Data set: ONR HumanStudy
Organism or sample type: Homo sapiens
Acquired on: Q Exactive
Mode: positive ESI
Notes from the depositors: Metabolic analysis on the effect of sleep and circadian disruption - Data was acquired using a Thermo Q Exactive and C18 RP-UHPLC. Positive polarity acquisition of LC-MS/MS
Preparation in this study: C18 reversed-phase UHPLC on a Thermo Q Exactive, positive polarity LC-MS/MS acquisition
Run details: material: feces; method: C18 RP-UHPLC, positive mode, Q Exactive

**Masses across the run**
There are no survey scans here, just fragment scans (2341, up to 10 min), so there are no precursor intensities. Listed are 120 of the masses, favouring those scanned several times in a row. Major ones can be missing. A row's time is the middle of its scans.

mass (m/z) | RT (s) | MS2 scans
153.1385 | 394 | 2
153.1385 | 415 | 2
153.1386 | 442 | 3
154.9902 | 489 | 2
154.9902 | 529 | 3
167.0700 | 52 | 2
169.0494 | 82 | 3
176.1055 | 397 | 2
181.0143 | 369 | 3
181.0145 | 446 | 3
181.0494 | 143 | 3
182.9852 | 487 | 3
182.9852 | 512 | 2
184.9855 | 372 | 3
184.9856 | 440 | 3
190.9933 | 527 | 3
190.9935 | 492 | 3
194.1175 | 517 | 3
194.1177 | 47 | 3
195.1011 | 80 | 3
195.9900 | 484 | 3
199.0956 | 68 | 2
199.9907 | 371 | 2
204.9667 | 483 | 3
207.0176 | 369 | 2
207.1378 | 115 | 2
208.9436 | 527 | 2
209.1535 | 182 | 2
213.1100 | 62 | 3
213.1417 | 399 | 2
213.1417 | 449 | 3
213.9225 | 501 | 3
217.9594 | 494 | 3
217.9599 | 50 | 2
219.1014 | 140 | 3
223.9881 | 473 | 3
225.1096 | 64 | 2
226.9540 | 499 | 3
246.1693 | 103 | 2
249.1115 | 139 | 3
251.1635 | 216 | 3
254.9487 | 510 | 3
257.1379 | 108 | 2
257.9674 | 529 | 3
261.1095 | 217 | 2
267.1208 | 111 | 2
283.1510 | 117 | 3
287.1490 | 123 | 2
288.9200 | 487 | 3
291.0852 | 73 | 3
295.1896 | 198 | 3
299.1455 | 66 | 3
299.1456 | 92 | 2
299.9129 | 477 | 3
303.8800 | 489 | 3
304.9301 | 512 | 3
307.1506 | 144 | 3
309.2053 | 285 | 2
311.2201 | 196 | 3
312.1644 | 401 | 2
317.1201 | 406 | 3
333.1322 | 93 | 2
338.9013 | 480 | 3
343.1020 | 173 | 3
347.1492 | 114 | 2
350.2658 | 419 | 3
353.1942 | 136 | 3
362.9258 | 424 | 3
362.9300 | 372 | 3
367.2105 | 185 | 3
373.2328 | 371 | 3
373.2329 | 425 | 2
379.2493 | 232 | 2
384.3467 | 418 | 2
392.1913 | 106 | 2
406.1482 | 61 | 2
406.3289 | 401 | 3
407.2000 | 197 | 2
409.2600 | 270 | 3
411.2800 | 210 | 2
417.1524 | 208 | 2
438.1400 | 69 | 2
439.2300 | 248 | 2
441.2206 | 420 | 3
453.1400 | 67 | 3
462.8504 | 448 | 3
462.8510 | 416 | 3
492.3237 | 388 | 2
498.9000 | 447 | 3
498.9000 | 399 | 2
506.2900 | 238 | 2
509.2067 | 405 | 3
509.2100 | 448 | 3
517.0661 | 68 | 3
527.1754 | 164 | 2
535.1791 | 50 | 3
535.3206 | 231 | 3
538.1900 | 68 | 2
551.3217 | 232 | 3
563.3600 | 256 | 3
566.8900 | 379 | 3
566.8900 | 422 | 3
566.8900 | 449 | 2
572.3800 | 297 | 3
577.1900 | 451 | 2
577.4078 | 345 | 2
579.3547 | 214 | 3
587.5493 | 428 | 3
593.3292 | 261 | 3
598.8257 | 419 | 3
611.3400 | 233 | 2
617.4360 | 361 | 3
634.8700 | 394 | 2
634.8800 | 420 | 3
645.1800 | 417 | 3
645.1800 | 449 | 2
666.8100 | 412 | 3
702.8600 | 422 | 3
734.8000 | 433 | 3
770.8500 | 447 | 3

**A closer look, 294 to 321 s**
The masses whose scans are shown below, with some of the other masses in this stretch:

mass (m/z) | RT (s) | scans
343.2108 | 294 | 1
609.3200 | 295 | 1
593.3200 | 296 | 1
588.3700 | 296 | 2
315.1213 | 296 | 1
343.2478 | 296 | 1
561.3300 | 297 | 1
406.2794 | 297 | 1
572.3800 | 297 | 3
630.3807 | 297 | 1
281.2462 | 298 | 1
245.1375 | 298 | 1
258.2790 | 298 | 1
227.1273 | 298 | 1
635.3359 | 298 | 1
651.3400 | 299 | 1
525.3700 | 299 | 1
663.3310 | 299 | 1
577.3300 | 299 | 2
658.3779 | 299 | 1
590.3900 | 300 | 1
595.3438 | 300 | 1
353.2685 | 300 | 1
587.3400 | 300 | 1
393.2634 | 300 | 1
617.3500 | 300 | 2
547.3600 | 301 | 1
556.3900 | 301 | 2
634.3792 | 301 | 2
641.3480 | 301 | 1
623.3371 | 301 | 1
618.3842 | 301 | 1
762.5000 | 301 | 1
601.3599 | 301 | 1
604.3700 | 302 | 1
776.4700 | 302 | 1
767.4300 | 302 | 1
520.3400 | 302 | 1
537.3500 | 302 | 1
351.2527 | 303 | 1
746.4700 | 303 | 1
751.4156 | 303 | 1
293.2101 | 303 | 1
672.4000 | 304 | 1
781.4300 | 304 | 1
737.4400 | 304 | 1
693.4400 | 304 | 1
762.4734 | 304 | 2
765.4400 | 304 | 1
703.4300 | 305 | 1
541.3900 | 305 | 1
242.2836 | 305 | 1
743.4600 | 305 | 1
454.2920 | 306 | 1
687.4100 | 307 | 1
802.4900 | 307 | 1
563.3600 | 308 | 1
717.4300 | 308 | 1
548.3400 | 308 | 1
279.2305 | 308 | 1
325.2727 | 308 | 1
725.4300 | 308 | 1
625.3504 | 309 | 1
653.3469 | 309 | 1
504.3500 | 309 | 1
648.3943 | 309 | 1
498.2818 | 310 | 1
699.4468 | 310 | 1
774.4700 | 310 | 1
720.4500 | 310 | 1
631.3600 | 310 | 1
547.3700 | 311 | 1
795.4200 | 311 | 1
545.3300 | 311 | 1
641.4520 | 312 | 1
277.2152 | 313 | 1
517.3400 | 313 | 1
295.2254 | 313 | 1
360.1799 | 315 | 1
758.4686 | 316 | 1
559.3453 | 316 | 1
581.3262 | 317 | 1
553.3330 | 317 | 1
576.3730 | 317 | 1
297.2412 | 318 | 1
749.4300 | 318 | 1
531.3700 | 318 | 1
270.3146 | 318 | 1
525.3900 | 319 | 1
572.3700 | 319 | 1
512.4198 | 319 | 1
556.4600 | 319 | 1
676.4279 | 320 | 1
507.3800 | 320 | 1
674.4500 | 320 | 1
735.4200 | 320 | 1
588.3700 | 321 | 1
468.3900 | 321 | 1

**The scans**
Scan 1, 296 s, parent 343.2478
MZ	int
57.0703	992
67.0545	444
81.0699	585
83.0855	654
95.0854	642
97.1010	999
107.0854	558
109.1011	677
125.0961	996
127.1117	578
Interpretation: Ion formula C19H35O5+; adduct and structure open.
Fragment ions: m/z 57.0703 C4H9+; m/z 67.0545 C5H7+; m/z 81.0699 C6H9+; m/z 83.0855 C6H11+; m/z 95.0854 C7H11+; m/z 97.1010 C7H13+; m/z 107.0854 C8H11+; m/z 109.1011 C8H13+; m/z 127.1117 C8H15O+

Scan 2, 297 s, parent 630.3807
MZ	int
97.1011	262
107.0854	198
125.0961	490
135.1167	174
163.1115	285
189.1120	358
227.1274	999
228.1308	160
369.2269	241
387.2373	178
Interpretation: Ion C32H56NO11+, likely [M+NH4]+ of C32H52O11; structure open.
Fragment ions: m/z 97.1011 C7H13+; m/z 107.0854 C8H11+; m/z 135.1167 C10H15+; m/z 163.1115 C11H15O+; m/z 189.1120 C9H17O4+; m/z 227.1274 C12H19O4+; m/z 369.2269 C20H33O6+; m/z 387.2373 C20H35O7+

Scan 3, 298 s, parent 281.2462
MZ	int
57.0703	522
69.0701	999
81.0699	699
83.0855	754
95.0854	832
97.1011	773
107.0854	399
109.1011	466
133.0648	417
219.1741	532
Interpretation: Ion formula C18H33O2+; adduct and structure open. Class: Fatty Acyls.
Fragment ions: m/z 57.0703 C4H9+; m/z 69.0701 C5H9+; m/z 81.0699 C6H9+; m/z 83.0855 C6H11+; m/z 95.0854 C7H11+; m/z 97.1011 C7H13+; m/z 107.0854 C8H11+; m/z 109.1011 C8H13+; m/z 219.1741 C15H23O+

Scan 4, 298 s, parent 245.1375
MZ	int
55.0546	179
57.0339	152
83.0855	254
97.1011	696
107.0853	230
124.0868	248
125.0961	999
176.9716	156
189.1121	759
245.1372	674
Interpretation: Ion formula C12H21O5+; adduct and structure open.
Fragment ions: m/z 55.0546 C4H7+; m/z 57.0339 C3H5O+; m/z 83.0855 C6H11+; m/z 97.1011 C7H13+; m/z 107.0853 C8H11+; m/z 189.1121 C9H17O4+ (C3H4O lost); m/z 245.1372 precursor

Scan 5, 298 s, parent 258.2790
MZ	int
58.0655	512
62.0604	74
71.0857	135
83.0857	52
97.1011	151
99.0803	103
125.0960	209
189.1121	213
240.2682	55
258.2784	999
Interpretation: Ion C16H36NO+, likely [M+H]+ of C16H35NO; structure open.
Fragment ions: m/z 58.0655 C3H8N+; m/z 62.0604 C2H8NO+; m/z 71.0857 C5H11+; m/z 83.0857 C6H11+; m/z 97.1011 C7H13+; m/z 99.0803 C6H11O+; m/z 240.2682 C16H34N+ (H2O lost); m/z 258.2784 precursor

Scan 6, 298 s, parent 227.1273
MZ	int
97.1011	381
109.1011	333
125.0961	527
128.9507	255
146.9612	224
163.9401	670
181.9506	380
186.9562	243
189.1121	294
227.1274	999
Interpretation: Ion formula C12H19O4+; adduct and structure open. May be an in-source fragment.
Fragment ions: m/z 97.1011 C7H13+; m/z 109.1011 C8H13+; m/z 189.1121 C9H17O4+ (C3H2 lost); m/z 227.1274 precursor

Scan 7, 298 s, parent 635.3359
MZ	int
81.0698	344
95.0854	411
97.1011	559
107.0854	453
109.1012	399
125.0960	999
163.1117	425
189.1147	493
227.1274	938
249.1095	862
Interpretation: Elutes with scan 2, and the two masses fit one molecule, C32H52O11, as [M+NH4]+ there and [M+Na]+ here. The ion is then C32H52NaO11+.
Fragment ions: m/z 81.0698 C6H9+; m/z 95.0854 C7H11+; m/z 97.1011 C7H13+; m/z 107.0854 C8H11+; m/z 109.1012 C8H13+; m/z 163.1117 C11H15O+; m/z 249.1095 C12H18NaO4+

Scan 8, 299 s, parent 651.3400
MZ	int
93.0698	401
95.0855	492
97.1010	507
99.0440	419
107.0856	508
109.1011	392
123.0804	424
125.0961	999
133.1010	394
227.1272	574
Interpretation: Tentative composition C34H51O12+. This spectrum alone may not be enough to confirm it.
Fragment ions: m/z 93.0698 C7H9+; m/z 95.0855 C7H11+; m/z 97.1010 C7H13+; m/z 99.0440 C5H7O2+; m/z 107.0856 C8H11+; m/z 109.1011 C8H13+; m/z 133.1010 C10H13+; m/z 227.1272 C12H19O4+

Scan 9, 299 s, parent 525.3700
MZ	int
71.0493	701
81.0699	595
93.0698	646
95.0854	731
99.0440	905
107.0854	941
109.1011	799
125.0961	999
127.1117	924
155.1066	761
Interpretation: Fragments with one fitting formula: 109.1011 C8H13+, 107.0854 C8H11+, 95.0854 C7H11+, 93.0698 C7H9+, 81.0699 C6H9+. Candidate ion formulas, none certain: C37H49O2+, score 0.26.

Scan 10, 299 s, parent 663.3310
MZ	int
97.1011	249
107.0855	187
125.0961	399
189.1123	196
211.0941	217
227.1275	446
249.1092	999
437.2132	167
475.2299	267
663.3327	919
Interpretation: Fragments with one fitting formula: 107.0855 C8H11+, 97.1011 C7H13+.

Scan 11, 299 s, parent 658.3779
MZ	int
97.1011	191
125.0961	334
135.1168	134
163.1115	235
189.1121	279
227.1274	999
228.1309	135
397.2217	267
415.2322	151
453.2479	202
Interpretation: Tentative composition C33H56NO12+. This ion alone may not settle the call.
Fragment ions: m/z 97.1011 C7H13+; m/z 135.1168 C10H15+; m/z 163.1115 C11H15O+; m/z 189.1121 C9H17O4+; m/z 227.1274 C12H19O4+; m/z 397.2217 C21H33O7+; m/z 415.2322 C21H35O8+; m/z 453.2479 C24H37O8+

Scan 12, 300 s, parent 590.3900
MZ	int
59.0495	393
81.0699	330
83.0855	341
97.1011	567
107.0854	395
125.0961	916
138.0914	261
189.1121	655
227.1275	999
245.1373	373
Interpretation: Fragments with one fitting formula: 107.0854 C8H11+, 97.1011 C7H13+, 83.0855 C6H11+, 81.0699 C6H9+, 59.0495 C3H7O+. Candidate ion formulas, none certain: C30H56NO10+, score 0.21.

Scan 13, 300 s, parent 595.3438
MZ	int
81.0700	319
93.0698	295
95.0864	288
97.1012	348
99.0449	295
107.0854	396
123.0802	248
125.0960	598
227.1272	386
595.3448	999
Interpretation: Appears at about the same time as scan 2, and the two masses fit one molecule, C32H52O11, as [M+NH4]+ there and [M+H-H2O]+ here. Without that clue: Fragments with one fitting formula: 97.1012 C7H13+, 95.0864 C7H11+, 93.0698 C7H9+, 81.0700 C6H9+. Candidate ion formulas, none certain: C32H51O10+, score 0.10. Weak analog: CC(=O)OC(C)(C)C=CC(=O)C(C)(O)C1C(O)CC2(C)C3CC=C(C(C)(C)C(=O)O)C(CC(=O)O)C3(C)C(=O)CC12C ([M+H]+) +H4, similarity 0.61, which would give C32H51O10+.

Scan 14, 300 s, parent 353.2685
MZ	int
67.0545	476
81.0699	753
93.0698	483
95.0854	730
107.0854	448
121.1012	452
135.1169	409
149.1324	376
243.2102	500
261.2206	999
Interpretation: Ion C21H37O4+, likely [M+H]+ of C21H36O4; structure open.
Fragment ions: m/z 67.0545 C5H7+; m/z 81.0699 C6H9+; m/z 93.0698 C7H9+; m/z 95.0854 C7H11+; m/z 107.0854 C8H11+; m/z 135.1169 C10H15+; m/z 149.1324 C11H17+; m/z 243.2102 C18H27+; m/z 261.2206 C18H29O+ (C3H8O3 lost)

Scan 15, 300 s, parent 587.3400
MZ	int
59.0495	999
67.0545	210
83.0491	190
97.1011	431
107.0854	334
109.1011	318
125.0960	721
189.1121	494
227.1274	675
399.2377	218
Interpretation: Tentative composition C30H51O11+.
Fragment ions: m/z 59.0495 C3H7O+; m/z 67.0545 C5H7+; m/z 83.0491 C5H7O+; m/z 97.1011 C7H13+; m/z 107.0854 C8H11+; m/z 109.1011 C8H13+; m/z 189.1121 C9H17O4+; m/z 227.1274 C12H19O4+; m/z 399.2377 C21H35O7+

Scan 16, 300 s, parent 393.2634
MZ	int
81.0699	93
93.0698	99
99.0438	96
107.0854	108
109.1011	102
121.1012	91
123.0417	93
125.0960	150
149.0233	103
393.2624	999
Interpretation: Ion C21H38NaO5+, likely [M+Na]+ of C21H38O5; structure open. This scan alone may not settle the call.
Fragment ions: m/z 81.0699 C6H9+; m/z 93.0698 C7H9+; m/z 99.0438 C5H7O2+; m/z 107.0854 C8H11+; m/z 109.1011 C8H13+; m/z 123.0417 C5H8NaO2+; m/z 393.2624 precursor

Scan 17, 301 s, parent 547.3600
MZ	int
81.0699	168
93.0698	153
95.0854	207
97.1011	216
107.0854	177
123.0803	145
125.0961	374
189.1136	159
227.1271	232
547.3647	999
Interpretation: Fragments with one fitting formula: 107.0854 C8H11+, 97.1011 C7H13+, 95.0854 C7H11+, 93.0698 C7H9+, 81.0699 C6H9+. Candidate ion formulas, none certain: C32H51O7+, score 0.22.

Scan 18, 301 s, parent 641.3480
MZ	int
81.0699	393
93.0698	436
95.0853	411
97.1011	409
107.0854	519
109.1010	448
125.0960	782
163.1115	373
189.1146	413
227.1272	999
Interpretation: Tentative composition C31H54NaO12+. This ion alone may not settle the call.
Fragment ions: m/z 81.0699 C6H9+; m/z 93.0698 C7H9+; m/z 95.0853 C7H11+; m/z 97.1011 C7H13+; m/z 107.0854 C8H11+; m/z 109.1010 C8H13+; m/z 163.1115 C11H15O+

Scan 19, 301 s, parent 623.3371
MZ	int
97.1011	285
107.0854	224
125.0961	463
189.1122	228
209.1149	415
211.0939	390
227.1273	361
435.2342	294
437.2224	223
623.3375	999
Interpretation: Ion C31H52NaO11+, likely [M+Na]+ of C31H52O11; structure open. This scan alone may not settle the call.
Fragment ions: m/z 97.1011 C7H13+; m/z 107.0854 C8H11+; m/z 189.1122 C9H17O4+; m/z 209.1149 C10H18NaO3+; m/z 211.0939 C9H16NaO4+; m/z 623.3375 precursor

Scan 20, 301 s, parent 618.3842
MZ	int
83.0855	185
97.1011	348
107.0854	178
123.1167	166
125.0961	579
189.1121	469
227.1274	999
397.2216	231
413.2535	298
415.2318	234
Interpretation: Appears at about the same time as scan 19, and the two masses fit one molecule, C31H52O11, as [M+Na]+ there and [M+NH4]+ here. That would make the ion C31H56NO11+.
Fragment ions: m/z 83.0855 C6H11+; m/z 97.1011 C7H13+; m/z 107.0854 C8H11+; m/z 123.1167 C9H15+; m/z 189.1121 C9H17O4+; m/z 227.1274 C12H19O4+; m/z 397.2216 C21H33O7+; m/z 413.2535 C22H37O7+; m/z 415.2318 C21H35O8+

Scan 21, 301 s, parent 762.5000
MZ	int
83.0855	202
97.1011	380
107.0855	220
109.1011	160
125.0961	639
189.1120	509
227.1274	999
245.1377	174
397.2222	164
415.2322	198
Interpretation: Ion C39H72NO13+, likely [M+NH4]+ of C39H68O13; structure open.
Fragment ions: m/z 83.0855 C6H11+; m/z 97.1011 C7H13+; m/z 107.0855 C8H11+; m/z 109.1011 C8H13+; m/z 189.1120 C9H17O4+; m/z 227.1274 C12H19O4+; m/z 245.1377 C12H21O5+; m/z 397.2222 C21H33O7+; m/z 415.2322 C21H35O8+

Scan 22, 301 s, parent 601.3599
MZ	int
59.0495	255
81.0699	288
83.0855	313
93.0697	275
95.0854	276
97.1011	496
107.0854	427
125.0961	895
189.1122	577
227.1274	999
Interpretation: Appears at about the same time as scan 19, and together they fit one molecule, C31H52O11, as [M+Na]+ there and [M+H]+ here. The ion is then C31H53O11+.
Fragment ions: m/z 59.0495 C3H7O+; m/z 81.0699 C6H9+; m/z 83.0855 C6H11+; m/z 93.0697 C7H9+; m/z 95.0854 C7H11+; m/z 97.1011 C7H13+; m/z 107.0854 C8H11+; m/z 189.1122 C9H17O4+; m/z 227.1274 C12H19O4+

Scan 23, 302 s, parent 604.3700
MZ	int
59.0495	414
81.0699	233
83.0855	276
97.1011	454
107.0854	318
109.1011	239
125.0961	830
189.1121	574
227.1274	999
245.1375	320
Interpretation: Tentative composition C30H54NO11+.
Fragment ions: m/z 59.0495 C3H7O+; m/z 81.0699 C6H9+; m/z 83.0855 C6H11+; m/z 97.1011 C7H13+; m/z 107.0854 C8H11+; m/z 109.1011 C8H13+; m/z 189.1121 C9H17O4+; m/z 227.1274 C12H19O4+; m/z 245.1375 C12H21O5+

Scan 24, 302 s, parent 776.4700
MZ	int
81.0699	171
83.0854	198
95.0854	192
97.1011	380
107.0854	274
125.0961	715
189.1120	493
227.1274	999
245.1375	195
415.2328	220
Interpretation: Tentative composition C39H70NO14+. This scan alone may not settle the call.
Fragment ions: m/z 81.0699 C6H9+; m/z 83.0854 C6H11+; m/z 95.0854 C7H11+; m/z 97.1011 C7H13+; m/z 107.0854 C8H11+; m/z 189.1120 C9H17O4+; m/z 227.1274 C12H19O4+; m/z 245.1375 C12H21O5+; m/z 415.2328 C21H35O8+

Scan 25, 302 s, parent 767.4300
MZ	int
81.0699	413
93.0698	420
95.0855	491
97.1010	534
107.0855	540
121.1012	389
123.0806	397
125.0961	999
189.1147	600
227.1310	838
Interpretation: Fragments with one fitting formula: 107.0855 C8H11+, 97.1010 C7H13+, 95.0855 C7H11+, 93.0698 C7H9+, 81.0699 C6H9+.

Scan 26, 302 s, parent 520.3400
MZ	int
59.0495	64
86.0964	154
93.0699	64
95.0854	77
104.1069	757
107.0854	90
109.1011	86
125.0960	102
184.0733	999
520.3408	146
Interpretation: [M+H]+ of LPC 18:2, C26H50NO7P (rule-based lipid annotation).
Fragment ions: m/z 59.0495 C3H7O+; m/z 86.0964 C5H12N+; m/z 93.0699 C7H9+; m/z 95.0854 C7H11+; m/z 104.1069 C5H14NO+; m/z 107.0854 C8H11+; m/z 109.1011 C8H13+; m/z 184.0733 C5H15NO4P+; m/z 520.3408 precursor

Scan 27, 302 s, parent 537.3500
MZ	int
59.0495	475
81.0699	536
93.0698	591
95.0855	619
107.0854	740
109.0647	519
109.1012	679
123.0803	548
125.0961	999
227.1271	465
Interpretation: Fragments with one fitting formula: 109.1012 C8H13+, 107.0854 C8H11+, 95.0855 C7H11+, 93.0698 C7H9+, 81.0699 C6H9+, 59.0495 C3H7O+.

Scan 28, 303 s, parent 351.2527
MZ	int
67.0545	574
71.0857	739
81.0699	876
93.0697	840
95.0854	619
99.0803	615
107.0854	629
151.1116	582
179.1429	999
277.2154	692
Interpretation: Ion formula C21H35O4+; adduct and structure open.
Fragment ions: m/z 67.0545 C5H7+; m/z 71.0857 C5H11+; m/z 81.0699 C6H9+; m/z 93.0697 C7H9+; m/z 95.0854 C7H11+; m/z 99.0803 C6H11O+; m/z 107.0854 C8H11+; m/z 151.1116 C10H15O+; m/z 179.1429 C12H19O+; m/z 277.2154 C18H29O2+ (C3H6O2 lost)

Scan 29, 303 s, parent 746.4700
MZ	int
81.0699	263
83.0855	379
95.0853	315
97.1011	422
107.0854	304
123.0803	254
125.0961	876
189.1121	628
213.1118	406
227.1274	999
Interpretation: Fragments with one fitting formula: 107.0854 C8H11+, 97.1011 C7H13+, 83.0855 C6H11+, 81.0699 C6H9+.

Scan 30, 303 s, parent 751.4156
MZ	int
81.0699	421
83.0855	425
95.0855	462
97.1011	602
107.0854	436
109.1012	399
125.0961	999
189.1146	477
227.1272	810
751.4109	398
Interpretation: Fragments with one fitting formula: 109.1012 C8H13+, 97.1011 C7H13+, 95.0855 C7H11+, 83.0855 C6H11+, 81.0699 C6H9+.

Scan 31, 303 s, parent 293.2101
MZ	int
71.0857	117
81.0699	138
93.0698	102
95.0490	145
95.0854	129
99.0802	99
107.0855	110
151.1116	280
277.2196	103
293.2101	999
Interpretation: Ion formula C18H29O3+; adduct and structure open.
Fragment ions: m/z 71.0857 C5H11+; m/z 81.0699 C6H9+; m/z 93.0698 C7H9+; m/z 95.0490 C6H7O+; m/z 95.0854 C7H11+; m/z 99.0802 C6H11O+; m/z 107.0855 C8H11+; m/z 151.1116 C10H15O+; m/z 293.2101 precursor

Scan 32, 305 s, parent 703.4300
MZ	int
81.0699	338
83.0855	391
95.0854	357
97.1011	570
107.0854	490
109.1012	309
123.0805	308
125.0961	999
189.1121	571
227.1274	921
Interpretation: Fragments with one fitting formula: 109.1012 C8H13+, 97.1011 C7H13+, 83.0855 C6H11+, 81.0699 C6H9+.

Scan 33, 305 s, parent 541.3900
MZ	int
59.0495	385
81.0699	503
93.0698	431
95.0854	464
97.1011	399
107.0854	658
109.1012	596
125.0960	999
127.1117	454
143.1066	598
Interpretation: Fragments with one fitting formula: 109.1012 C8H13+, 97.1011 C7H13+, 93.0698 C7H9+, 81.0699 C6H9+, 59.0495 C3H7O+. Candidate ion formulas, none certain: C34H53O5+, score 0.21. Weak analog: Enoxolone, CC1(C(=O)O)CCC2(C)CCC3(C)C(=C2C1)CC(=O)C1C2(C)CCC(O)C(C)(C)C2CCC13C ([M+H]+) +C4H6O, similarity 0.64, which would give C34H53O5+.

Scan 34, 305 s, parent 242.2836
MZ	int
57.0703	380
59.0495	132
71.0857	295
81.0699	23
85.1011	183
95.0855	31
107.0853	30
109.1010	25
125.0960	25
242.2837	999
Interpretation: Ion formula C16H36N+; adduct and structure open.
Fragment ions: m/z 57.0703 C4H9+; m/z 71.0857 C5H11+; m/z 85.1011 C6H13+; m/z 242.2837 precursor

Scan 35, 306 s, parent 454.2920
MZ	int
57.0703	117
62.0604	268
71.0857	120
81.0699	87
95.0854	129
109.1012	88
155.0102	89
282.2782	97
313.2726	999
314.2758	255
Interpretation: lysophosphatidylethanolamine; LPE 16:0; C21H44NO7P; [M+H]+.
Fragment ions: m/z 57.0703 C4H9+; m/z 62.0604 C2H8NO+; m/z 71.0857 C5H11+; m/z 81.0699 C6H9+; m/z 95.0854 C7H11+; m/z 109.1012 C8H13+; m/z 155.0102 C3H8O5P+; m/z 282.2782 C18H36NO+; m/z 313.2726 C19H37O3+

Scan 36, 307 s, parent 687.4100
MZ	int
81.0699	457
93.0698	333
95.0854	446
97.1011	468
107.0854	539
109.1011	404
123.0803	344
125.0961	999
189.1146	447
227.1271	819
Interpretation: Fragments with one fitting formula: 109.1011 C8H13+, 107.0854 C8H11+, 97.1011 C7H13+, 93.0698 C7H9+, 81.0699 C6H9+. Candidate ion formulas, none certain: C39H59O10+, score 0.17.

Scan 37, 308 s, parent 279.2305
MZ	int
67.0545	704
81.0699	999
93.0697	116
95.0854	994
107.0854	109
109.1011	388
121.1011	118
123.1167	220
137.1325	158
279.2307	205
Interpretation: Ion formula C18H31O2+; adduct and structure open. Class: Fatty Acyls.
Fragment ions: m/z 67.0545 C5H7+; m/z 81.0699 C6H9+; m/z 93.0697 C7H9+; m/z 95.0854 C7H11+; m/z 107.0854 C8H11+; m/z 109.1011 C8H13+; m/z 123.1167 C9H15+; m/z 137.1325 C10H17+; m/z 279.2307 precursor

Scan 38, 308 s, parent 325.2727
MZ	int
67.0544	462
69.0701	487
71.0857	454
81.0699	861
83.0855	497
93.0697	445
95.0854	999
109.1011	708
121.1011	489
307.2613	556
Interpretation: Level 3: related to the [M+H-H2O]+ ion of 8-hydroxy-8-(3-octyloxiran-2-yl)octanoic acid, CCCCCCCCC1OC1C(O)CCCCCCC(=O)O, with +C2H4 (+28.0313 Da). Ion formula C20H37O3+. Suggests C2H4 more (chain two carbons longer, or two methyls). The scaffold is a hypothesis.
Fragment ions: m/z 67.0544 C5H7+; m/z 69.0701 C5H9+; m/z 71.0857 C5H11+; m/z 81.0699 C6H9+; m/z 83.0855 C6H11+; m/z 93.0697 C7H9+; m/z 95.0854 C7H11+; m/z 109.1011 C8H13+; m/z 307.2613 C20H35O2+ (H2O lost)

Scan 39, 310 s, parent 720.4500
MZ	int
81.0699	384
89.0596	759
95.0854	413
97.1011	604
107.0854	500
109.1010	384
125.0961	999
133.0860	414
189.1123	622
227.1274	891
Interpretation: Fragments with one fitting formula: 107.0854 C8H11+, 97.1011 C7H13+, 89.0596 C4H9O2+, 81.0699 C6H9+. Possible markers: 89.0596 (polyethylene glycol unit). Candidate ion formulas, none certain: C36H66NO13+, score 0.12.

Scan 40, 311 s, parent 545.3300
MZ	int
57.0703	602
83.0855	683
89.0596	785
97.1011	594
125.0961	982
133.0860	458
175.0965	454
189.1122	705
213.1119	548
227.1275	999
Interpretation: Tentative composition C28H49O10+.
Fragment ions: m/z 57.0703 C4H9+; m/z 83.0855 C6H11+; m/z 89.0596 C4H9O2+; m/z 97.1011 C7H13+; m/z 133.0860 C6H13O3+; m/z 175.0965 C8H15O4+; m/z 189.1122 C9H17O4+; m/z 213.1119 C11H17O4+; m/z 227.1275 C12H19O4+

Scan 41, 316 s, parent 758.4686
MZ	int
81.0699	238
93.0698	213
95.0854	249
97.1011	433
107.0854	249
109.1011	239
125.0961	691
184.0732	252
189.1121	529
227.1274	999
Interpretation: Fragments with one fitting formula: 109.1011 C8H13+, 107.0854 C8H11+, 97.1011 C7H13+, 95.0854 C7H11+, 93.0698 C7H9+, 81.0699 C6H9+. Candidate ion formulas, none certain: C39H68NO13+, score 0.14.

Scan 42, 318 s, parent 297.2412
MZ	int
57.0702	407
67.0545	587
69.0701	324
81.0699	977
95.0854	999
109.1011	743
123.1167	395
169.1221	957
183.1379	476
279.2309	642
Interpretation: Ion formula C18H33O3+; adduct and structure open.
Fragment ions: m/z 57.0702 C4H9+; m/z 67.0545 C5H7+; m/z 69.0701 C5H9+; m/z 81.0699 C6H9+; m/z 95.0854 C7H11+; m/z 109.1011 C8H13+; m/z 123.1167 C9H15+; m/z 169.1221 C10H17O2+; m/z 183.1379 C11H19O2+; m/z 279.2309 C18H31O2+ (H2O lost)

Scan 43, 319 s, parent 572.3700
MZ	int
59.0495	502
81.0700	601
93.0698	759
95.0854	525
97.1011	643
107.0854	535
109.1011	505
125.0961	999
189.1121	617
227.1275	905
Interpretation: Probably LPC 20:1, C28H56NO7P, as [M+Na]+. This ion alone may not settle the call.
Fragment ions: m/z 59.0495 C3H7O+; m/z 81.0700 C6H9+; m/z 93.0698 C7H9+; m/z 95.0854 C7H11+; m/z 97.1011 C7H13+; m/z 107.0854 C8H11+; m/z 109.1011 C8H13+; m/z 189.1121 C9H17O4+; m/z 227.1275 C12H19O4+

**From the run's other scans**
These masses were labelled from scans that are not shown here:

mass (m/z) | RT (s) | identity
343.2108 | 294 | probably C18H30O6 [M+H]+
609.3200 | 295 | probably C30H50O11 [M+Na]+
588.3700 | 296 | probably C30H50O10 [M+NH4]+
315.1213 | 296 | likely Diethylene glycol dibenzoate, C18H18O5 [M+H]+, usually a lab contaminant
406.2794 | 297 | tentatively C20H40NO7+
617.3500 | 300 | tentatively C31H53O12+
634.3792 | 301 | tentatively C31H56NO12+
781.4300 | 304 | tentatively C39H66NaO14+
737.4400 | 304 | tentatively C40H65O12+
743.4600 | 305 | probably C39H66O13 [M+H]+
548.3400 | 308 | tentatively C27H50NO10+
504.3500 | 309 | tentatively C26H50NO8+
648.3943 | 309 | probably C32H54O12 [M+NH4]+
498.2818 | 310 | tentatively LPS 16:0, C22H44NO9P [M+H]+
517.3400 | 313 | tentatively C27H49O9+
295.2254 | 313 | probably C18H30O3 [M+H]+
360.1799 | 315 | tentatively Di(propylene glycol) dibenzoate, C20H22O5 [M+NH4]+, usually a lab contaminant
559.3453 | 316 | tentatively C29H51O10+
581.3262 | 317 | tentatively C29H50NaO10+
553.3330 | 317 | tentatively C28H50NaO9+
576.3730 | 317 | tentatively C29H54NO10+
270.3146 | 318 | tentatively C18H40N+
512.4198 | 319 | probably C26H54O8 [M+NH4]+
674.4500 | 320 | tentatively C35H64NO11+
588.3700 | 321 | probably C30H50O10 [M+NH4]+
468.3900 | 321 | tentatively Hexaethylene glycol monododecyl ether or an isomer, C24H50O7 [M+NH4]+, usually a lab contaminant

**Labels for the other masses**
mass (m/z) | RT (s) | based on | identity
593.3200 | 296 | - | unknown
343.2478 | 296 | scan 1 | C19H35O5+
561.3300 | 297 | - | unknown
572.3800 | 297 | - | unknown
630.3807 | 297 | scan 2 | probably C32H52O11 [M+NH4]+
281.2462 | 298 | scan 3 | C18H33O2+
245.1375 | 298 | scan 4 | C12H21O5+
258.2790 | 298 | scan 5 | probably C16H35NO [M+H]+
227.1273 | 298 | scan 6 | C12H19O4+
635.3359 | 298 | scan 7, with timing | probably [M+Na]+ of the molecule that gives 630.3807 (C32H52O11)
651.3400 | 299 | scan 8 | tentatively C34H51O12+
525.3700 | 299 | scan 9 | unknown
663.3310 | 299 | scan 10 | unknown
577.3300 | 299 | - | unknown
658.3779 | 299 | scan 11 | tentatively C33H56NO12+
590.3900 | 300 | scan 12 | unknown
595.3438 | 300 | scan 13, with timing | probably [M+H-H2O]+ of the molecule that gives 630.3807 (C32H52O11)
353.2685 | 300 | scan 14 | probably C21H36O4 [M+H]+
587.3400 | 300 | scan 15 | tentatively C30H51O11+
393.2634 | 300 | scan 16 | probably C21H38O5 [M+Na]+
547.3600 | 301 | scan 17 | unknown
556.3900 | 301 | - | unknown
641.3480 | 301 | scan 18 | tentatively C31H54NaO12+
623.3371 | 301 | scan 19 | probably C31H52O11 [M+Na]+
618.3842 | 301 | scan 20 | tentatively C31H56NO11+
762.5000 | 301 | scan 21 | probably C39H68O13 [M+NH4]+
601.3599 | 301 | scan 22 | probably C31H53O11+
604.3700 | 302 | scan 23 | tentatively C30H54NO11+
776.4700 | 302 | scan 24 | tentatively C39H70NO14+
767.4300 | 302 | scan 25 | unknown
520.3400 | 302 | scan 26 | LPC 18:2, C26H50NO7P [M+H]+
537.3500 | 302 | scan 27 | unknown
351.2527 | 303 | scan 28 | C21H35O4+
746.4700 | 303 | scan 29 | unknown
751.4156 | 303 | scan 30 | unknown
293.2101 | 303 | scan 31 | C18H29O3+
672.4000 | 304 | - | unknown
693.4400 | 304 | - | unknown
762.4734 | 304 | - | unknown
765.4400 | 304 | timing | probably [M+Na]+ of the molecule that gives 743.4600 (C39H66O13)
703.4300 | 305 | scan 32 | unknown
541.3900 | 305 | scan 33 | unknown
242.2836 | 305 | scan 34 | C16H36N+
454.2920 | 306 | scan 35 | LPE 16:0, C21H44NO7P [M+H]+
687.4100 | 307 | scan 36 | unknown
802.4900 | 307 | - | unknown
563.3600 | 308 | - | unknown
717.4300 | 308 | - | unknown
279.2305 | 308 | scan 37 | C18H31O2+
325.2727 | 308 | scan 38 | C20H37O3+
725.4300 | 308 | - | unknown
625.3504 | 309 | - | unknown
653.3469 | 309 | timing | probably [M+Na]+ of the molecule that gives 648.3943 (C32H54O12)
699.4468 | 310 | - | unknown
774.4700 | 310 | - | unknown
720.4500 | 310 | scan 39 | unknown
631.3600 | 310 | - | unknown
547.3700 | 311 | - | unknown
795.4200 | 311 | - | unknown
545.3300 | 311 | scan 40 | tentatively C28H49O10+
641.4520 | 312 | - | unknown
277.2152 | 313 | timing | probably [M+H-H2O]+ of the molecule that gives 295.2254 (C18H30O3)
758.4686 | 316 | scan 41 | unknown
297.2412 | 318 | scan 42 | C18H33O3+
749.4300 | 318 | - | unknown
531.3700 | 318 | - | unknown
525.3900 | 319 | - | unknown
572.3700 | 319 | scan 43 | likely LPC 20:1, C28H56NO7P [M+Na]+
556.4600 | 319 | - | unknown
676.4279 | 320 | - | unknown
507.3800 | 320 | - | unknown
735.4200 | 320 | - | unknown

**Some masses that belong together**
- At 297 s, 3 masses probably come from one molecule, C32H52O11: 630.3807 [M+NH4]+, 635.3359 [M+Na]+ and 595.3438 [M+H-H2O]+.
- At 305 s, 2 masses probably come from one molecule, C39H66O13: 743.4600 [M+H]+ and 765.4400 [M+Na]+.
- At 309 s, 2 masses probably come from one molecule, C32H54O12: 648.3943 [M+NH4]+ and 653.3469 [M+Na]+.
- At 313 s, 2 masses probably come from one molecule, C18H30O3: 295.2254 [M+H]+ and 277.2152 [M+H-H2O]+.